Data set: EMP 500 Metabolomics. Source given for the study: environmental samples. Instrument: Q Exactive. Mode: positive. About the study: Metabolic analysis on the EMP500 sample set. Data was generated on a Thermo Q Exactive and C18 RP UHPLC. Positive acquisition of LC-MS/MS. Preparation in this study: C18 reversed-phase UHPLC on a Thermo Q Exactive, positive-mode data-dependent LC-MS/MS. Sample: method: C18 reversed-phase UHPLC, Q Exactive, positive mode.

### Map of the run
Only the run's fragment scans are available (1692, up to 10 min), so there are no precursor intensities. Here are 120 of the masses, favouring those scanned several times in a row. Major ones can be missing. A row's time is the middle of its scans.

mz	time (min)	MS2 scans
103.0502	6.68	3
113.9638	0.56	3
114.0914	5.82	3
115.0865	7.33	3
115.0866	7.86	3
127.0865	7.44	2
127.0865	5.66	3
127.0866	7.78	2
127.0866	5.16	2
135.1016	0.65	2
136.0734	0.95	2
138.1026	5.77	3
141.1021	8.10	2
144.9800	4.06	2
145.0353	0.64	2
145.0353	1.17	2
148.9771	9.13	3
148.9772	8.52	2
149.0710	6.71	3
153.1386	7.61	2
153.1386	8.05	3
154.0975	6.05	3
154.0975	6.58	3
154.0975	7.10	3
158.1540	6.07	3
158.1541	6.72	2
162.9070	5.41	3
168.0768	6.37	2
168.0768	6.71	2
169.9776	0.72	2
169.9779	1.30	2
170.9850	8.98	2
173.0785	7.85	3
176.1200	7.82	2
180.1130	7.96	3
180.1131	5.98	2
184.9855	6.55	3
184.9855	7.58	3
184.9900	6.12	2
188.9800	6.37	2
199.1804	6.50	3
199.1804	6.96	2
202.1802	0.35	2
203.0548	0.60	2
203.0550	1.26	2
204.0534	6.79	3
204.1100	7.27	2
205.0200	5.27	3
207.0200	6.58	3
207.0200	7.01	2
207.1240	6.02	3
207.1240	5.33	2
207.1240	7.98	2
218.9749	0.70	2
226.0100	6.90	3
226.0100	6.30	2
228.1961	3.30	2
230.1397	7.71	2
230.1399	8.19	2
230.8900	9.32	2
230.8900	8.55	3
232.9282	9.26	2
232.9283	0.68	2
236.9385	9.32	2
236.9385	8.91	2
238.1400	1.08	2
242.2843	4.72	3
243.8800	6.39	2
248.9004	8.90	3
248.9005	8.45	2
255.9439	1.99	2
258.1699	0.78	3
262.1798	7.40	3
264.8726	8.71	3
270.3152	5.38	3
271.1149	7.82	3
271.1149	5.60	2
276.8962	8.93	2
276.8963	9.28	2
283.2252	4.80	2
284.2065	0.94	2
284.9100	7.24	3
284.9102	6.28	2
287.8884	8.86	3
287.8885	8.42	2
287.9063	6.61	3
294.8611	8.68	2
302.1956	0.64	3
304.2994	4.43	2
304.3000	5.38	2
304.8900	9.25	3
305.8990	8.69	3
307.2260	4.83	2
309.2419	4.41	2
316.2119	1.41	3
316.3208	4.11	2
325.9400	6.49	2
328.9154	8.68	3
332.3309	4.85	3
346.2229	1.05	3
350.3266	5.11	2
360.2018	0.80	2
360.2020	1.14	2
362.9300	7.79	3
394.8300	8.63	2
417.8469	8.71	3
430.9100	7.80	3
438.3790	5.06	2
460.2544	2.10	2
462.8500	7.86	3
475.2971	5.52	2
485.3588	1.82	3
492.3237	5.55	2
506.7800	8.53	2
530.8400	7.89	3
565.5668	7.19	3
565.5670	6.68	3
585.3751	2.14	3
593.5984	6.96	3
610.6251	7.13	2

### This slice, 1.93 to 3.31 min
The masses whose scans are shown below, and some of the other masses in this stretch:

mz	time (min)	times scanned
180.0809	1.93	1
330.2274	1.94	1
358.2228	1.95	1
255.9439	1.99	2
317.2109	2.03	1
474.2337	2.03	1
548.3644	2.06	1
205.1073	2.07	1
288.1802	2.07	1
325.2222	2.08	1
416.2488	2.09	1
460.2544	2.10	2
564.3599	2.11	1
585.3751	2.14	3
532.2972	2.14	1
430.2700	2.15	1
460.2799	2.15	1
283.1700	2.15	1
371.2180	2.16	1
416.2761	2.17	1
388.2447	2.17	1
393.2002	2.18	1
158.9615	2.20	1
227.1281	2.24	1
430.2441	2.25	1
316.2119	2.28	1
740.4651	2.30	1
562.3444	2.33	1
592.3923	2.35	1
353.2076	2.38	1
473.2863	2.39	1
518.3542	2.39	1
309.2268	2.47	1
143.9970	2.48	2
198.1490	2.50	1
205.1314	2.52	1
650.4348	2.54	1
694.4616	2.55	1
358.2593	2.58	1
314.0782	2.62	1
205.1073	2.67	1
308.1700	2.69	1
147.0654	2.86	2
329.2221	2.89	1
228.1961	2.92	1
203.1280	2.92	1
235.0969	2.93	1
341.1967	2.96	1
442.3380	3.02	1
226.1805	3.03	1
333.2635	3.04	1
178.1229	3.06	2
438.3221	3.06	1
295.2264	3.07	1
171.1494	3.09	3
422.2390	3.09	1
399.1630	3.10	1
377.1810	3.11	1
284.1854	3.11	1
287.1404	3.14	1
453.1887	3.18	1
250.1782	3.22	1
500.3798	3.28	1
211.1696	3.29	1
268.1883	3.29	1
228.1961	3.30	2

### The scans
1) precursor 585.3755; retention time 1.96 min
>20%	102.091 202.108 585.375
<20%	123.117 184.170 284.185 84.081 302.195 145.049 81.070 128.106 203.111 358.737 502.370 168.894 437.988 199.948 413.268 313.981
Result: Ion formula probably C30H53N2O9+. (p = 0.69).
Chance of each structure for C30H52N2O9 [M+H]+:
- CC1(C)CC(OC(=O)CCC(=O)OC2CC(C)(C)N(CCOC(=O)CCC(=O)O)C(C)(C)C2)CC(C)(C)N1CCO (in silico): 10%
- other: 90%
Annotated peaks:
- 585.375 C30H53N2O9+ precursor
- 302.195 C15H28NO5+
- 284.185 C15H26NO4+
- 202.108 C9H16NO4+
- 184.170 C11H22NO+
- 145.049 C6H9O4+
- 123.117 C9H15+
- 102.091 C5H12NO+
- 84.081 C5H10N+
- 81.070 C6H9+

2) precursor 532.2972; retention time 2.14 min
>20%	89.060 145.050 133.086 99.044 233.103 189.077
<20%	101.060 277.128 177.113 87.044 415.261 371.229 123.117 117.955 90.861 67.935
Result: C22H46NO13+; most likely C22H42O13 as [M+NH4]+. No structure assigned. (p = 0.99).
Chance of each structure for C22H42O13 [M+NH4]+:
- O=C(O)CCC(=O)OCCOCCOCCOCCOCCOCCOCCOCCOCCO (in silico): 16%
- other: 84%
Annotated peaks:
- 277.128 C12H21O7+
- 233.103 C10H17O6+
- 189.077 C8H13O5+
- 177.113 C8H17O4+
- 145.050 C6H9O4+
- 133.086 C6H13O3+
- 101.060 C5H9O2+
- 99.044 C5H7O2+
- 89.060 C4H9O2+
- 87.044 C4H7O2+

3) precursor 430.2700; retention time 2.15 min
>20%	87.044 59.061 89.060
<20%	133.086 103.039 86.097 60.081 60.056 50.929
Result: Ion formula probably C24H36N3O4+. This scan alone may not settle the call. (p = 0.80).
Annotated peaks:
- 103.039 C4H7O3+
- 87.044 C4H7O2+
- 86.097 C5H12N+
- 60.081 C3H10N+
- 59.061 C2H7N2+

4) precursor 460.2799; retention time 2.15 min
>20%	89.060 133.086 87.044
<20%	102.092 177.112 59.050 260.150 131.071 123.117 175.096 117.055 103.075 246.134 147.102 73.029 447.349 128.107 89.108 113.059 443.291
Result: Fragments with one fitting formula: 123.117 C9H15+, 117.055 C5H9O3+, 89.060 C4H9O2+, 87.044 C4H7O2+, 59.050 C3H7O+. Possible markers: 89.060 (polyethylene glycol unit). Ranked ion formulas (unconfirmed): C23H43NO6P+, score 0.14; C25H38N3O5+, score 0.12; C21H44NNaO6P+, score 0.12.

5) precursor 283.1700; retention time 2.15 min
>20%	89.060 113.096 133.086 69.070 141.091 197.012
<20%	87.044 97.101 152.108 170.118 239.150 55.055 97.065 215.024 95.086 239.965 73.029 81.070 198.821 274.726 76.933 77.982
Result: Fragments with one fitting formula: 97.101 C7H13+, 95.086 C7H11+, 89.060 C4H9O2+, 87.044 C4H7O2+, 73.029 C3H5O2+, 69.070 C5H9+, 55.055 C4H7+. Possible markers: 89.060 (polyethylene glycol unit).

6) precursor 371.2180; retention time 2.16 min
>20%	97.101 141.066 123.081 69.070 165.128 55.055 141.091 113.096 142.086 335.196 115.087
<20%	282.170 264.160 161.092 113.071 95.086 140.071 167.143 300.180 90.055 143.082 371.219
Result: Ion formula probably C18H31N2O6+. This ion alone may not settle the call. (p = 0.88).
Annotated peaks:
- 371.219 C18H31N2O6+ precursor
- 335.196 C18H27N2O4+
- 300.180 C15H26NO5+
- 282.170 C15H24NO4+
- 264.160 C15H22NO3+
- 167.143 C11H19O+
- 165.128 C11H17O+
- 161.092 C6H13N2O3+
- 143.082 C6H11N2O2+
- 142.086 C7H12NO2+
- 141.091 C8H13O2+
- 141.066 C6H9N2O2+
- 140.071 C7H10NO2+
- 123.081 C8H11O+
- 115.087 C5H11N2O+
- 113.096 C7H13O+
- 113.071 C5H9N2O+
- 97.101 C7H13+
- 95.086 C7H11+
- 90.055 C3H8NO2+
- 69.070 C5H9+
- 55.055 C4H7+

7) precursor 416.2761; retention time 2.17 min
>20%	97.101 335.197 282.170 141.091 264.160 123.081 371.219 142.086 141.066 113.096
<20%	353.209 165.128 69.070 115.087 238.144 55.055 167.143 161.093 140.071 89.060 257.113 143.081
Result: Losses from the precursor: C2H7N to 371.219. Fragments with one fitting formula: 165.128 C11H17O+, 143.081 C6H11N2O2+, 141.066 C6H9N2O2+, 115.087 C5H11N2O+, 97.101 C7H13+, 89.060 C4H9O2+, 69.070 C5H9+, 55.055 C4H7+. Ranked ion formulas (unconfirmed): C20H38N3O6+, score 0.17.

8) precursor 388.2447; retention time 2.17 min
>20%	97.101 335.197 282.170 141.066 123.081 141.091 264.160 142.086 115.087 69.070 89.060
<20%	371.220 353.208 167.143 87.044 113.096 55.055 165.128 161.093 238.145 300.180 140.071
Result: C18H34N3O6+; most likely C18H30N2O6 as [M+NH4]+. No structure assigned. (p = 0.80).
Annotated peaks:
- 371.220 C18H31N2O6+
- 353.208 C18H29N2O5+
- 335.197 C18H27N2O4+
- 300.180 C15H26NO5+
- 282.170 C15H24NO4+
- 264.160 C15H22NO3+
- 238.145 C13H20NO3+
- 167.143 C11H19O+
- 165.128 C11H17O+
- 161.093 C6H13N2O3+
- 142.086 C7H12NO2+
- 141.091 C8H13O2+
- 141.066 C6H9N2O2+
- 140.071 C7H10NO2+
- 123.081 C8H11O+
- 115.087 C5H11N2O+
- 113.096 C7H13O+
- 97.101 C7H13+
- 89.060 C4H9O2+
- 87.044 C4H7O2+
- 69.070 C5H9+
- 55.055 C4H7+

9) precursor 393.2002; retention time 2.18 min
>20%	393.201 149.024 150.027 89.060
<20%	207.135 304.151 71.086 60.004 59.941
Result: Elutes with scan 8, and the two masses fit one molecule, C18H30N2O6, as [M+NH4]+ there and [M+Na]+ here. So this ion is probably C18H30N2NaO6+.
Annotated peaks:
- 393.201 C18H30N2NaO6+ precursor
- 304.151 C15H23NNaO4+
- 149.024 C8H5O3+
- 89.060 C4H9O2+
- 71.086 C5H11+

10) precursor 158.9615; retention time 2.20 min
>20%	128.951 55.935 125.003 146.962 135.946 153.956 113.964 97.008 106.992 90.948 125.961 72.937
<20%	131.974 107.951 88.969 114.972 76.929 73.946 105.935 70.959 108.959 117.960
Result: Likely salt cluster ion. (p = 0.80)

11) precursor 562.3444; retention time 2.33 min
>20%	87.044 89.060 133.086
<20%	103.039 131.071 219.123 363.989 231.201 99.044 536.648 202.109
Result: C24H52NO13+; most likely C24H48O13 as [M+NH4]+. No structure assigned. (p = 0.98). Likely class: Organooxygen compounds.
Chance of each structure for C24H48O13 [M+NH4]+:
- CC(=O)OCCOCCOCCOCCOCCOCCOCCOCCOCCOCCOCCO (in silico): 22%
- other: 78%
Annotated peaks:
- 133.086 C6H13O3+
- 131.071 C6H11O3+
- 103.039 C4H7O3+
- 89.060 C4H9O2+
- 87.044 C4H7O2+

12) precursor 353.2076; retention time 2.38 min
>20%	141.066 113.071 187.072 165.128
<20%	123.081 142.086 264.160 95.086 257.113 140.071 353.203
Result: Ion formula probably C18H29N2O5+. This scan alone may not settle the call. (p = 0.88).
Annotated peaks:
- 264.160 C15H22NO3+
- 187.072 C7H11N2O4+
- 165.128 C11H17O+
- 142.086 C7H12NO2+
- 141.066 C6H9N2O2+
- 123.081 C8H11O+
- 113.071 C5H9N2O+
- 95.086 C7H11+

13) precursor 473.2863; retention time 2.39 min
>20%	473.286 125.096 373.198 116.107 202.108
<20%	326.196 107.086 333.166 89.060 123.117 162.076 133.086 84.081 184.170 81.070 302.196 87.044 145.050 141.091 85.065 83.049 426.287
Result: Fragments with one fitting formula: 123.117 C9H15+, 107.086 C8H11+, 89.060 C4H9O2+, 87.044 C4H7O2+, 84.081 C5H10N+, 81.070 C6H9+. Possible markers: 89.060 (polyethylene glycol unit). Ranked ion formulas (unconfirmed): C23H41N2O8+, score 0.18.

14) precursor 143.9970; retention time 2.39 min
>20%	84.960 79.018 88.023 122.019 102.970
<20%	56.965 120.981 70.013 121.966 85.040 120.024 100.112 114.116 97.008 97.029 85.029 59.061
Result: Fragments with one fitting formula: 79.018 C5H3O+.

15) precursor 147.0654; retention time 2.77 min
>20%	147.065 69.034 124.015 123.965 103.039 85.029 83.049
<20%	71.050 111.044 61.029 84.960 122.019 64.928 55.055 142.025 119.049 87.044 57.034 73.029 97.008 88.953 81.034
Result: The ion is C6H11O4+. (p = 1.00).
Chance of each structure:
- Isosorbide, OC1COC2C(O)COC12 as [M+H]+: 21%
- 1,5-anhydro-glucitol, OCC1OCC(O)C(O)C1O as [M+H-H2O]+: 8%
- Arabino-2-deoxyhexose, OCC1OC(O)CC(O)C1O as [M+H-H2O]+: 7%
- 2-[(1R)-1,2-dihydroxyethyl]oxolane-3,4-diol, OCC(O)C1OCC(O)C1O as [M+H-H2O]+: 5%
- 5-[(1R)-1,2-dihydroxyethyl]oxolane-2,4-diol, OCC(O)C1OC(O)CC1O as [M+H-H2O]+: 3%
- other: 56%
Annotated peaks:
- 147.065 C6H11O4+ precursor
- 111.044 C6H7O2+
- 103.039 C4H7O3+
- 87.044 C4H7O2+
- 85.029 C4H5O2+
- 83.049 C5H7O+
- 81.034 C5H5O+
- 73.029 C3H5O2+
- 71.050 C4H7O+
- 69.034 C4H5O+
- 61.029 C2H5O2+
- 57.034 C3H5O+
- 55.055 C4H7+

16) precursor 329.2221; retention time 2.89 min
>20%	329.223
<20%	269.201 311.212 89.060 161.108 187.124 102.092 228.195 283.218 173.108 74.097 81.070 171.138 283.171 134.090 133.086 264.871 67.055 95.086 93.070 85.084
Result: C20H29N2O2+; most likely C20H28N2O2 as [M+H]+. No structure assigned. (p = 0.74).
Chance of each structure for C20H28N2O2 [M+H]+:
- CC12CCC3C(CCC4C(O)c5[nH]ncc5CC43C)C1CCC2=O: 17%
- CC12CCC3C(CCC4Cc5[nH]ncc5CC43C)C1CC(O)C2=O: 8%
- C=C1CCC2C(O)C(C3(C)Cc4cn[nH]c4CC3C=O)CCC12C: 7%
- other: 68%
Annotated peaks:
- 329.223 C20H29N2O2+ precursor
- 311.212 C20H27N2O+
- 283.218 C19H27N2+
- 283.171 C19H23O2+
- 269.201 C18H25N2+
- 187.124 C12H15N2+
- 173.108 C11H13N2+
- 171.138 C10H19O2+
- 161.108 C10H13N2+
- 102.092 C5H12NO+
- 95.086 C7H11+
- 93.070 C7H9+
- 81.070 C6H9+
- 74.097 C4H12N+
- 67.055 C5H7+

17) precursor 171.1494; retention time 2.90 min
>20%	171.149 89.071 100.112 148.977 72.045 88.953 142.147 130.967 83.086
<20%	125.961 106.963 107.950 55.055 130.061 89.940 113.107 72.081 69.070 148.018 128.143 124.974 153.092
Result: C9H19N2O+; most likely C9H18N2O as [M+H]+. No structure assigned. (p = 0.90).
Chance of each structure for C9H18N2O [M+H]+:
- 3-Cyclohexyl-1,1-dimethylurea, CN(C)C(=O)NC1CCCCC1: 33%
- 1-Cyclohexyl-3-ethylurea, CCNC(=O)NC1CCCCC1: 4%
- other: 63%
Annotated peaks:
- 171.149 C9H19N2O+ precursor
- 113.107 C6H13N2+
- 100.112 C6H14N+
- 89.071 C3H9N2O+
- 83.086 C6H11+
- 72.081 C4H10N+
- 72.045 C3H6NO+
- 69.070 C5H9+
- 55.055 C4H7+

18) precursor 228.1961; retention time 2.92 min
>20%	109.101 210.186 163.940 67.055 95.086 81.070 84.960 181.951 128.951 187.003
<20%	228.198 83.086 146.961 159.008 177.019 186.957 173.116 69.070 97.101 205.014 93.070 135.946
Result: The ion is C13H26NO2+. (p = 1.00).
Annotated peaks:
- 228.198 C13H26NO2+ precursor
- 210.186 C13H24NO+
- 109.101 C8H13+
- 97.101 C7H13+
- 95.086 C7H11+
- 93.070 C7H9+
- 83.086 C6H11+
- 81.070 C6H9+
- 69.070 C5H9+
- 67.055 C5H7+

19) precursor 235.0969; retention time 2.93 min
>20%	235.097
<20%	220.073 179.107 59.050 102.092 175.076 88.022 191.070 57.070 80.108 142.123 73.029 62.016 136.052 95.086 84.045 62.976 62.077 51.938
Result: C13H15O4+; most likely C13H14O4 as [M+H]+. No structure assigned. (p = 0.86).
Chance of each structure for C13H14O4 [M+H]+:
- 2,8-Dimethyl-5,7-dimethoxychromone, COc1cc(OC)c2c(=O)cc(C)oc2c1C: 16%
- Phomalichenone D, CCc1c(O)cc(OC)c2c(=O)cc(C)oc12: 8%
- 8-Methyleugenitin, COc1c(C)c(O)c2c(=O)cc(C)oc2c1C: 5%
- other: 71%
Annotated peaks:
- 235.097 C13H15O4+ precursor
- 220.073 C12H12O4+•
- 191.070 C11H11O3+
- 179.107 C11H15O2+
- 175.076 C11H11O2+
- 95.086 C7H11+
- 73.029 C3H5O2+
- 59.050 C3H7O+
- 57.070 C4H9+

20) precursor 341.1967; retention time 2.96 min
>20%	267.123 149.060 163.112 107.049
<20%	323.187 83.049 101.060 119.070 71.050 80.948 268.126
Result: Ion formula probably C18H29O6+. This ion alone may not settle the call. (p = 0.59).
Annotated peaks:
- 323.187 C18H27O5+
- 267.123 C14H19O5+
- 163.112 C11H15O+
- 149.060 C9H9O2+
- 119.070 C5H11O3+
- 107.049 C7H7O+
- 101.060 C5H9O2+
- 83.049 C5H7O+
- 71.050 C4H7O+

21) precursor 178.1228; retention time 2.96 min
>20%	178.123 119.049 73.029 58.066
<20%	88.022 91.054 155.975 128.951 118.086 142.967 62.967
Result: The ion is C11H16NO+. (p = 1.00).
Chance of each structure for C11H16NO [M]+:
- trimethyl(phenacyl)azanium, C[N+](C)(C)CC(=O)c1ccccc1: 40%
- (2-formylphenyl)methyl-trimethylazanium, C[N+](C)(C)Cc1ccccc1C=O: 14%
- (3-formylphenyl)methyl-trimethylazanium, C[N+](C)(C)Cc1cccc(C=O)c1: 10%
- (4-formylphenyl)methyl-trimethylazanium, C[N+](C)(C)Cc1ccc(C=O)cc1: 3%
- other: 33%
Annotated peaks:
- 178.123 C11H16NO+ precursor
- 119.049 C8H7O+
- 91.054 C7H7+
- 58.066 C3H8N+

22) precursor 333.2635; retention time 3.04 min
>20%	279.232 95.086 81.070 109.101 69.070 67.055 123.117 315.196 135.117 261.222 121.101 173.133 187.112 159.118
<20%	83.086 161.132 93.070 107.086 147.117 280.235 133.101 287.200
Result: The ion is C18H37O5+. (p = 1.00). Likely class: Fatty Acyls.
Annotated peaks:
- 279.232 C18H31O2+
- 261.222 C18H29O+
- 173.133 C13H17+
- 161.132 C12H17+
- 159.118 C12H15+
- 147.117 C11H15+
- 135.117 C10H15+
- 133.101 C10H13+
- 123.117 C9H15+
- 121.101 C9H13+
- 109.101 C8H13+
- 107.086 C8H11+
- 95.086 C7H11+
- 93.070 C7H9+
- 83.086 C6H11+
- 81.070 C6H9+
- 69.070 C5H9+
- 67.055 C5H7+

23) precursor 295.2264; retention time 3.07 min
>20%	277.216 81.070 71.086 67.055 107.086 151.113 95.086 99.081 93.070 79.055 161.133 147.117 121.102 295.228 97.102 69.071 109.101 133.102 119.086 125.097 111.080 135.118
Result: The ion is C18H31O3+. (p = 1.00).
Annotated peaks:
- 295.228 C18H31O3+ precursor
- 277.216 C18H29O2+
- 161.133 C12H17+
- 151.113 C10H15O+
- 147.117 C11H15+
- 135.118 C10H15+
- 133.102 C10H13+
- 125.097 C8H13O+
- 121.102 C9H13+
- 119.086 C9H11+
- 111.080 C7H11O+
- 109.101 C8H13+
- 107.086 C8H11+
- 99.081 C6H11O+
- 97.102 C7H13+
- 95.086 C7H11+
- 93.070 C7H9+
- 81.070 C6H9+
- 79.055 C6H7+
- 71.086 C5H11+
- 69.071 C5H9+
- 67.055 C5H7+

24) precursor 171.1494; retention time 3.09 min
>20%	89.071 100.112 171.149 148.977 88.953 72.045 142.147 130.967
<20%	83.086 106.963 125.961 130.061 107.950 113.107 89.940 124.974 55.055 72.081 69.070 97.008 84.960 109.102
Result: C9H19N2O+; most likely C9H18N2O as [M+H]+. No structure assigned. (p = 0.90).
Chance of each structure for C9H18N2O [M+H]+:
- 3-Cyclohexyl-1,1-dimethylurea, CN(C)C(=O)NC1CCCCC1: 33%
- 1-Cyclohexyl-3-ethylurea, CCNC(=O)NC1CCCCC1: 4%
- other: 63%
Annotated peaks:
- 171.149 C9H19N2O+ precursor
- 113.107 C6H13N2+
- 100.112 C6H14N+
- 89.071 C3H9N2O+
- 83.086 C6H11+
- 72.081 C4H10N+
- 72.045 C3H6NO+
- 69.070 C5H9+
- 55.055 C4H7+

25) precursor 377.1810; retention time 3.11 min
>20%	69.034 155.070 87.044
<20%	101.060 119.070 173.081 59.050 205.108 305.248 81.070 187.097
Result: C17H29O9+; most likely C17H28O9 as [M+H]+. No structure assigned. (p = 0.96).
Chance of each structure for C17H28O9 [M+H]+:
- COC(=O)CC(C)OC(=O)CC(C)OC(=O)CC(C)OC(=O)CC(C)O (in silico): 15%
- COC(C)CC(=O)OC(C)CC(=O)OC(C)CC(=O)OC(C)CC(=O)O (in silico): 3%
- other: 82%
Annotated peaks:
- 205.108 C9H17O5+
- 173.081 C8H13O4+
- 155.070 C8H11O3+
- 119.070 C5H11O3+
- 101.060 C5H9O2+
- 87.044 C4H7O2+
- 69.034 C4H5O+
- 59.050 C3H7O+

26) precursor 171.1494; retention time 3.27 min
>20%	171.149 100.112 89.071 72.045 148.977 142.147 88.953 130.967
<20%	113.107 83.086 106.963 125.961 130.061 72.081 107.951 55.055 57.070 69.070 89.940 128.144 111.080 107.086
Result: C9H19N2O+; most likely C9H18N2O as [M+H]+. No structure assigned. (p = 0.90).
Chance of each structure for C9H18N2O [M+H]+:
- 3-Cyclohexyl-1,1-dimethylurea, CN(C)C(=O)NC1CCCCC1: 33%
- 1-Cyclohexyl-3-ethylurea, CCNC(=O)NC1CCCCC1: 4%
- other: 63%
Annotated peaks:
- 171.149 C9H19N2O+ precursor
- 113.107 C6H13N2+
- 100.112 C6H14N+
- 89.071 C3H9N2O+
- 83.086 C6H11+
- 72.081 C4H10N+
- 72.045 C3H6NO+
- 69.070 C5H9+
- 57.070 C4H9+
- 55.055 C4H7+

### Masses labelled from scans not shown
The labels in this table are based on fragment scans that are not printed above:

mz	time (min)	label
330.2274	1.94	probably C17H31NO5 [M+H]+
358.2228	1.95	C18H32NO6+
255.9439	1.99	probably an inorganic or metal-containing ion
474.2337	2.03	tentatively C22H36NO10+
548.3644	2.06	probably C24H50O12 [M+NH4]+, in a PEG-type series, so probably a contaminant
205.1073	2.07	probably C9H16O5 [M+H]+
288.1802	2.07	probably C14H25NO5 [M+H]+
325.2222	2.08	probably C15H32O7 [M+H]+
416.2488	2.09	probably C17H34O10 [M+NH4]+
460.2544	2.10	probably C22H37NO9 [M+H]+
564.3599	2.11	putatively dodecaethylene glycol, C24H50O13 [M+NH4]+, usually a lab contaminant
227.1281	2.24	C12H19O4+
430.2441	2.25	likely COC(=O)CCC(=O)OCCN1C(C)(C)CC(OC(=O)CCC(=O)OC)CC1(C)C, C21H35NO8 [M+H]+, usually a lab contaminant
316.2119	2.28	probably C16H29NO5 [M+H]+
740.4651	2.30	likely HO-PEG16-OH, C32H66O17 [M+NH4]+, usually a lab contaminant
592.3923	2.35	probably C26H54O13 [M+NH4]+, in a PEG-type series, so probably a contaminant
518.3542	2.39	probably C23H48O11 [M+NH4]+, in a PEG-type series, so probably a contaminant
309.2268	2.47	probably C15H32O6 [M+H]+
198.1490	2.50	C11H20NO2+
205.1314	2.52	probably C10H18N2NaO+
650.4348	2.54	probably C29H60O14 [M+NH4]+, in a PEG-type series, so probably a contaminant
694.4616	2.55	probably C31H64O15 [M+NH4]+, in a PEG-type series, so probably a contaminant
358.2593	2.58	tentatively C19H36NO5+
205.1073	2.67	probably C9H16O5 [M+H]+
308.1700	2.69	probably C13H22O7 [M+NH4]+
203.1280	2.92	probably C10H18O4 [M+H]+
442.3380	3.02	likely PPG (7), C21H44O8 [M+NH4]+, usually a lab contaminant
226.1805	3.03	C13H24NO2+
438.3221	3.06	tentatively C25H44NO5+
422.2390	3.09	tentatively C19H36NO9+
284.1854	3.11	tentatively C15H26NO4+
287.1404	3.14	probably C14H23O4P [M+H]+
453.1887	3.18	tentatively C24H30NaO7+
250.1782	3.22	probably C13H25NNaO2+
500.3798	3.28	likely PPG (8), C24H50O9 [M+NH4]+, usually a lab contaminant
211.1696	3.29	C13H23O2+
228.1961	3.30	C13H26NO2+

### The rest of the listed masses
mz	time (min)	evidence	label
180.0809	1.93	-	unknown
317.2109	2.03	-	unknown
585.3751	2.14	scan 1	tentatively C30H53N2O9+
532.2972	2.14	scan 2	probably C22H42O13 [M+NH4]+
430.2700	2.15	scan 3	tentatively C24H36N3O4+
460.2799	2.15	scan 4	unknown
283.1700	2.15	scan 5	unknown
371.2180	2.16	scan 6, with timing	probably [M+H]+ of the molecule that gives 388.2447 (C18H30N2O6)
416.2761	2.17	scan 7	unknown
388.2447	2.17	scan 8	probably C18H30N2O6 [M+NH4]+
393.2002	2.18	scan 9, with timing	probably [M+Na]+ of the molecule that gives 388.2447 (C18H30N2O6)
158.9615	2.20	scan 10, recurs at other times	probably a salt cluster ion (perhaps background, or a peak's tail)
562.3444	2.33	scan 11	probably C24H48O13 [M+NH4]+
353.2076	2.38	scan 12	tentatively C18H29N2O5+
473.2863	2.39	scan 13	unknown
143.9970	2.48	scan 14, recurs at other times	unknown (perhaps background, or a peak's tail)
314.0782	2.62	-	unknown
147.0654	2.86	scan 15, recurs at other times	C6H11O4+ (perhaps background, or a peak's tail)
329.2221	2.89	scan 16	probably C20H28N2O2 [M+H]+
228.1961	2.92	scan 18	C13H26NO2+
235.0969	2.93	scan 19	probably C13H14O4 [M+H]+
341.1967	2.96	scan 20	tentatively C18H29O6+
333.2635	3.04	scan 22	C18H37O5+
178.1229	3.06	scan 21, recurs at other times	C11H16NO+ (perhaps background, or a peak's tail)
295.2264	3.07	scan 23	C18H31O3+
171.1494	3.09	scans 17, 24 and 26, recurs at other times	probably C9H18N2O [M+H]+ (perhaps background, or a peak's tail)
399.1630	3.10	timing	probably [M+Na]+ of the molecule that gives 377.1810 (C17H28O9)
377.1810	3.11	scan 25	probably C17H28O9 [M+H]+
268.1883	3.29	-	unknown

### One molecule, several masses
- At 2.17 min, 3 masses probably come from one molecule, C18H30N2O6: 388.2447 [M+NH4]+, 371.2180 [M+H]+ and 393.2002 [M+Na]+.
- At 3.11 min, 2 masses probably come from one molecule, C17H28O9: 377.1810 [M+H]+ and 399.1630 [M+Na]+.